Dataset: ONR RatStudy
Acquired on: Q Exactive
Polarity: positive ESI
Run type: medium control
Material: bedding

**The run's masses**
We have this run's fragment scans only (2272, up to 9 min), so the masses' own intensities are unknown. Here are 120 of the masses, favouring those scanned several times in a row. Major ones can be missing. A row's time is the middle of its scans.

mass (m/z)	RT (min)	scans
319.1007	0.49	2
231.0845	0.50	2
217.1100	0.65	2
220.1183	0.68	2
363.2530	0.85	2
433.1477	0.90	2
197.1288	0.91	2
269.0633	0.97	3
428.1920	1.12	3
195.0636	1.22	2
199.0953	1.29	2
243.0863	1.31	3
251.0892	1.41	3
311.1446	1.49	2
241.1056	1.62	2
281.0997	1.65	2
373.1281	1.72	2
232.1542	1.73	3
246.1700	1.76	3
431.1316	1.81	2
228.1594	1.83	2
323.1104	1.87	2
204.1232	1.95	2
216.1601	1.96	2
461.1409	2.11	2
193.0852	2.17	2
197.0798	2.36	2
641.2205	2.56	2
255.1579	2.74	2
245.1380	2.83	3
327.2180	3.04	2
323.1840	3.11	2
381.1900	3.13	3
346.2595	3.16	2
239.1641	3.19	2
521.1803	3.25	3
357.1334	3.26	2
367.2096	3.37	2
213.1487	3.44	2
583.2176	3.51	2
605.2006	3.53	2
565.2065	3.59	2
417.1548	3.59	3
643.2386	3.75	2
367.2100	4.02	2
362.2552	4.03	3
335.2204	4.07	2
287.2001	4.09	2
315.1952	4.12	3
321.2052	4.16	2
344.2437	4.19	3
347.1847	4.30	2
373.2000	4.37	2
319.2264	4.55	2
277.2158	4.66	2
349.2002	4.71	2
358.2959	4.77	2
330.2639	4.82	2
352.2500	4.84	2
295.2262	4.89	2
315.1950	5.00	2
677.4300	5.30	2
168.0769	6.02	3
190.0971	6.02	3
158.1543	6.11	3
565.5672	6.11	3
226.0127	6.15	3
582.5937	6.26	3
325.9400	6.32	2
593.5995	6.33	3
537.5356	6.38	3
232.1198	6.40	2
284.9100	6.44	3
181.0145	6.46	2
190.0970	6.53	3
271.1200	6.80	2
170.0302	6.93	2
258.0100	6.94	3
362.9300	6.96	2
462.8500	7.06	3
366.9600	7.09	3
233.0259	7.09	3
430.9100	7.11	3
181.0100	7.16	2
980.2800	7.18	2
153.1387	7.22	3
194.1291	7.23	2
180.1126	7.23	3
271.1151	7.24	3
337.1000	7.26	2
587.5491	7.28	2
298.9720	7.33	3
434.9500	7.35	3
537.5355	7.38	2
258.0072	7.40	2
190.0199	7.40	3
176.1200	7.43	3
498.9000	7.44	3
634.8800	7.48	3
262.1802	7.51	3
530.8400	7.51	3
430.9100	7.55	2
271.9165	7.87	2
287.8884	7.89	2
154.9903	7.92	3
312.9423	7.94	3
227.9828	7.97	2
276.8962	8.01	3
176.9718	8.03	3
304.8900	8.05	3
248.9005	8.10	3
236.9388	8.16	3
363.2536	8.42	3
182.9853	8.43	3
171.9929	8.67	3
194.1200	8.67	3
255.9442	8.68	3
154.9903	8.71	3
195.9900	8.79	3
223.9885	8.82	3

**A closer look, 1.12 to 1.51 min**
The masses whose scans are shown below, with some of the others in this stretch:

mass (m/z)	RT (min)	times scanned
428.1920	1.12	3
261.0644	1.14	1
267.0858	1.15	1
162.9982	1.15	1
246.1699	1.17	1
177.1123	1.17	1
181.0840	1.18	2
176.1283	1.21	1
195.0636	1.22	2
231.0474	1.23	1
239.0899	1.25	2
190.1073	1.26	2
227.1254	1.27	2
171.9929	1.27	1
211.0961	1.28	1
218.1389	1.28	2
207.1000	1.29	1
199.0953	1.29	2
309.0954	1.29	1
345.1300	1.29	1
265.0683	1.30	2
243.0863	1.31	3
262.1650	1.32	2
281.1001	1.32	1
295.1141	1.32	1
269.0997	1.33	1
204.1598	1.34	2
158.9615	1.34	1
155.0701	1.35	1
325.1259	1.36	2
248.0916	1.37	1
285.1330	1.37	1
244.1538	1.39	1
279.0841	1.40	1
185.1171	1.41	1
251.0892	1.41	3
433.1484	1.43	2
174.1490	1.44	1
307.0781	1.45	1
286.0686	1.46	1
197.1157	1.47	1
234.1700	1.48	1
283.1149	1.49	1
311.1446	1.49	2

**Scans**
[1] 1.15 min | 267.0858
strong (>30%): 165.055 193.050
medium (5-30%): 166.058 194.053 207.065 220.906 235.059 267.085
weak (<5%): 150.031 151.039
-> Mass differences fit CH4O to 235.059, C2H4O2 to 207.065. C13H15O6+; most likely C13H14O6 as [M+H]+. No structure assigned.
Chance of each structure for C13H14O6 [M+H]+: COC(=O)CC1OC(=O)c2c(OC)cc(OC)cc21: 0.08; COC(=O)CC1OC(=O)c2c1ccc(OC)c2OC (in silico): 0.06; something else: 0.86

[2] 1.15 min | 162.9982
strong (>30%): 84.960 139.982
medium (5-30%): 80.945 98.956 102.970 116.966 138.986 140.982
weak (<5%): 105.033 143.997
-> Likely inorganic or metal-containing ion.

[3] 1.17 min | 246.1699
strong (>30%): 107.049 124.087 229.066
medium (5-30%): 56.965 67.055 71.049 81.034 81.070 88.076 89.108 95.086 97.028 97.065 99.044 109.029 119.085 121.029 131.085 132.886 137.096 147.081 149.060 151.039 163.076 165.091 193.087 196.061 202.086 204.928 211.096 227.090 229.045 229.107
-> Tentative composition C12H24NO4+.

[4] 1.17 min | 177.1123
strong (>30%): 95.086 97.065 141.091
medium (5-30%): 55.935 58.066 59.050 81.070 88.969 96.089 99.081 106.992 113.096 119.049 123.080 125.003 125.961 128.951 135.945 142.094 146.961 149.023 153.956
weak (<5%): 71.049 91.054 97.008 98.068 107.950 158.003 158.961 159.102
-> C8H17O4+; most likely C8H16O4 as [M+H]+. No structure assigned.

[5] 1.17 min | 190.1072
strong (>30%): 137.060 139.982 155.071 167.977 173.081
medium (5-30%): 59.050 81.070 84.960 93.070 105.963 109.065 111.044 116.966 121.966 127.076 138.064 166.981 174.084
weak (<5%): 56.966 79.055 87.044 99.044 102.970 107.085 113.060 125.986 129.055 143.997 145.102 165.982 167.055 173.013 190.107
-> Mass differences fit NH3 to 173.081, H2O + NH3 to 155.071. C8H16NO4+; most likely C8H12O4 as [M+NH4]+. No structure assigned.

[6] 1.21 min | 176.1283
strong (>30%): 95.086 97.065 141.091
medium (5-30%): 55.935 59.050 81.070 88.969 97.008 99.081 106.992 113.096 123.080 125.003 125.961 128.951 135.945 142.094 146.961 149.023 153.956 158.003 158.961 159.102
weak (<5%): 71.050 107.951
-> C8H18NO3+; most likely C8H14O3 as [M+NH4]+. No structure assigned.
Chance of each structure for C8H14O3 [M+NH4]+: 5-ethyl-5-[(1R)-1-hydroxyethyl]oxolan-2-one, CCC1(C(C)O)CCC(=O)O1: 0.05; 4-ethyl-5-oxohexanoic acid, CCC(CCC(=O)O)C(C)=O: 0.05; 6-(1-hydroxyethyl)-5-methyloxan-2-one, CC(O)C1OC(=O)CCC1C: 0.04; something else: 0.86

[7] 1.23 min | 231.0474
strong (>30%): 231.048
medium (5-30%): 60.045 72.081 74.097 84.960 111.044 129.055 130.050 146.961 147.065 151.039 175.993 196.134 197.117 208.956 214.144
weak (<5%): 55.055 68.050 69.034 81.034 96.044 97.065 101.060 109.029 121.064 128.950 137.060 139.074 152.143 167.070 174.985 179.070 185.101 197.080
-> Mass differences fit C4H8 to 174.985. Small ions: 101.060 C5H9O2+, 69.034 C4H5O+, 68.050 C4H6N+, 60.045 C2H6NO+. Formula: undetermined. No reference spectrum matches.

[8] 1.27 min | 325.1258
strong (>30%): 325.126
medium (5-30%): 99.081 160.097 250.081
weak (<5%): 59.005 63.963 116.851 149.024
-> Tentative composition C14H22NaO7+. A better scan would help confirm this.

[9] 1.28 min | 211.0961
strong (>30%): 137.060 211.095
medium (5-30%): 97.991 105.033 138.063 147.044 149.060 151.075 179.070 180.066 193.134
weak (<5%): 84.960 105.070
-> The ion is C11H15O4+.

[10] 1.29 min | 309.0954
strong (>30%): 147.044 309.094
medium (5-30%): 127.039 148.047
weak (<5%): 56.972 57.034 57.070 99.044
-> The ion is C15H17O7+. Likely class: Cinnamic acids and derivatives.

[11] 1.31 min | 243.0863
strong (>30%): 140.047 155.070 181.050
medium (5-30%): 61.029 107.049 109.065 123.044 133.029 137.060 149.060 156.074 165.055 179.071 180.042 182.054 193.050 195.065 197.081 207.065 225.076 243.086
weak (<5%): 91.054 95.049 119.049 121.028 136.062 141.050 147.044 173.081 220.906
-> C11H15O6+; most likely C11H14O6 as [M+H]+. No structure assigned. Likely class: Organooxygen compounds.
Chance of each structure for C11H14O6 [M+H]+: 2,3-dihydroxy-1-(4-hydroxy-3,5-dimethoxyphenyl)propan-1-one, COc1cc(C(=O)C(O)CO)cc(OC)c1O: 0.48; methyl 2-hydroxy-2-(4-hydroxy-3,5-dimethoxyphenyl)acetate, COC(=O)C(O)c1cc(OC)c(O)c(OC)c1: 0.04; something else: 0.48

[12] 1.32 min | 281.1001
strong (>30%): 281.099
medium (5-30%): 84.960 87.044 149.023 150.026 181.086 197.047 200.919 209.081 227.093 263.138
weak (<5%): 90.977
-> Tentative composition C12H18NaO6+. Another ion of the same compound would help confirm this.

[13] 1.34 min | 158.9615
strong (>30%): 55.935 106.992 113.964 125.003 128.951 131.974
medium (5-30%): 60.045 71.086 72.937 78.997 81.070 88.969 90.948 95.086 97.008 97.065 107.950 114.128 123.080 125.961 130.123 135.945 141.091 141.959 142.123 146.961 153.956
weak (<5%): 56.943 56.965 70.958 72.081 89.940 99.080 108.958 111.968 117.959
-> Likely salt cluster ion.

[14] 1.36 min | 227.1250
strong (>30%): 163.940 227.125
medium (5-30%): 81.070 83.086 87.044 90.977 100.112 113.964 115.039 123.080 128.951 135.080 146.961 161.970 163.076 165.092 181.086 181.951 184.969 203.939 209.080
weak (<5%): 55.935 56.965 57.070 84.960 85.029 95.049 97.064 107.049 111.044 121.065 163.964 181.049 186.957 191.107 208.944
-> Tentative composition C10H20NaO4+. This spectrum alone may not be enough to confirm it.

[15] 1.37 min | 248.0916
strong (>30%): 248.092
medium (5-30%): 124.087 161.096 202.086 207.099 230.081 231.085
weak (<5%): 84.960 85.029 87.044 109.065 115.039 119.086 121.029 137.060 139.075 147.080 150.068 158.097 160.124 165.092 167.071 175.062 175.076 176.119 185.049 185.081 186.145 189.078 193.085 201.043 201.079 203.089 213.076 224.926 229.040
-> The ion is C13H14NO4+.

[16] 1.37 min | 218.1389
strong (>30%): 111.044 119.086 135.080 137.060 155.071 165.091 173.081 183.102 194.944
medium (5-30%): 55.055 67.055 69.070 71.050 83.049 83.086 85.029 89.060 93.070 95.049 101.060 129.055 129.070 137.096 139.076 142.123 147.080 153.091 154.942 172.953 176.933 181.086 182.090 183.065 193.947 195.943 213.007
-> C10H20NO4+; most likely C10H16O4 as [M+NH4]+. No structure assigned.

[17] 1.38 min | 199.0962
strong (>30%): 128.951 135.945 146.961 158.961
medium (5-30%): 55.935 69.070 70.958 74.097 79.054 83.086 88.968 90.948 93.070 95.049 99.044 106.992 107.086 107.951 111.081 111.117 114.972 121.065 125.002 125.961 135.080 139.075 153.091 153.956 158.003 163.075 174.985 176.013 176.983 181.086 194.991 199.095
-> Mass differences fit H2O to 181.086, CH2O2 to 153.091, C2H4O2 to 139.075, CH2O2 + H2O to 135.080. The ion is C10H15O4+. A better scan would help confirm this. Much of the strong signal is not assigned to this ion.

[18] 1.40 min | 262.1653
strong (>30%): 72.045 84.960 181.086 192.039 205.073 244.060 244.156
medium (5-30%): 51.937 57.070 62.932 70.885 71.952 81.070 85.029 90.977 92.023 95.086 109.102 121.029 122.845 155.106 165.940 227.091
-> Mass differences fit H2O to 244.156. Tentative composition C12H24NO5+. A better scan would help confirm this.

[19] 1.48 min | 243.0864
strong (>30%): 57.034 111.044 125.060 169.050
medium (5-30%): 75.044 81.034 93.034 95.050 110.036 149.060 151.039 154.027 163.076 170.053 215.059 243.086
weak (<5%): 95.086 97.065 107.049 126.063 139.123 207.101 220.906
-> C11H15O6+; most likely C11H14O6 as [M+H]+. No structure assigned. Likely class: Benzene and substituted derivatives.
Chance of each structure for C11H14O6 [M+H]+: 4-(1,3-dihydroxypropan-2-yloxy)-3-methoxybenzoic acid, COc1cc(C(=O)O)ccc1OC(CO)CO: 0.06; 4-(2,3-dihydroxypropoxy)-3-methoxybenzoic acid, COc1cc(C(=O)O)ccc1OCC(O)CO: 0.04; something else: 0.90

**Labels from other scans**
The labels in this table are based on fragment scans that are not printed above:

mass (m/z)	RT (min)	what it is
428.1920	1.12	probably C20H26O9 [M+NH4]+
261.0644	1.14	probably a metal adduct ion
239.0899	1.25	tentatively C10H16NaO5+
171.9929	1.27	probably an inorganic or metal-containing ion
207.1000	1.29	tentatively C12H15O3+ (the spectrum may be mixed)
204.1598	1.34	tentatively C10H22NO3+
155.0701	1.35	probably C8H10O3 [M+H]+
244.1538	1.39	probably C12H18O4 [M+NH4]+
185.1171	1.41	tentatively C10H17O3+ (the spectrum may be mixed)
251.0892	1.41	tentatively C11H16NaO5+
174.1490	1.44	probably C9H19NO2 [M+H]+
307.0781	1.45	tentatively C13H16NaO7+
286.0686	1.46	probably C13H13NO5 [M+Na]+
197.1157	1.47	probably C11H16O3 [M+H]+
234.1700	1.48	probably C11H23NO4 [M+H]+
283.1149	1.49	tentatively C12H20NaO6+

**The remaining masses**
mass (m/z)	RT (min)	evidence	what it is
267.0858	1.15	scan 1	probably C13H14O6 [M+H]+
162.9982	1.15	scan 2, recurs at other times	probably an inorganic or metal-containing ion (perhaps background, or a peak's tail)
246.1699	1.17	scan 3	tentatively C12H24NO4+
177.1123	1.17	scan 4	probably C8H16O4 [M+H]+
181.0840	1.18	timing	probably [M+Na]+ of the molecule that gives 176.1283 (C8H14O3)
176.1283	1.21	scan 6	probably C8H14O3 [M+NH4]+
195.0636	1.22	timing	probably [M+Na]+ of the molecule that gives 190.1073 (C8H12O4)
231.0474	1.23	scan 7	unassigned
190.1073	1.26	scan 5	probably C8H12O4 [M+NH4]+
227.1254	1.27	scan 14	tentatively C10H20NaO4+
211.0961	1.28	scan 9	C11H15O4+
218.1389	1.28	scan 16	probably C10H16O4 [M+NH4]+
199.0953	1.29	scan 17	probably C10H15O4+ (the spectrum may be mixed)
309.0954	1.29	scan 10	C15H17O7+
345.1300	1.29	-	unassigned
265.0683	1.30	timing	probably [M+Na]+ of the molecule that gives 243.0863 (C11H14O6)
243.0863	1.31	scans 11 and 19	probably C11H14O6 [M+H]+
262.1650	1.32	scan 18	tentatively C12H24NO5+
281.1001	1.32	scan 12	tentatively C12H18NaO6+
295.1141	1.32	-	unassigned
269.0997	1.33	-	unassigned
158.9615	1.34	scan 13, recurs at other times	probably a salt cluster ion (perhaps background, or a peak's tail)
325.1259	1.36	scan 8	tentatively C14H22NaO7+
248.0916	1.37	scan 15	C13H14NO4+
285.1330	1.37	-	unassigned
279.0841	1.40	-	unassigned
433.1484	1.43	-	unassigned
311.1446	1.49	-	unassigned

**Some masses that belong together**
- At 1.21 min, 2 masses probably come from one molecule, C8H14O3: 176.1283 [M+NH4]+ and 181.0840 [M+Na]+.
- At 1.26 min, 2 masses probably come from one molecule, C8H12O4: 190.1073 [M+NH4]+ and 195.0636 [M+Na]+.
- At 1.31 min, 2 masses probably come from one molecule, C11H14O6: 243.0863 [M+H]+ and 265.0683 [M+Na]+.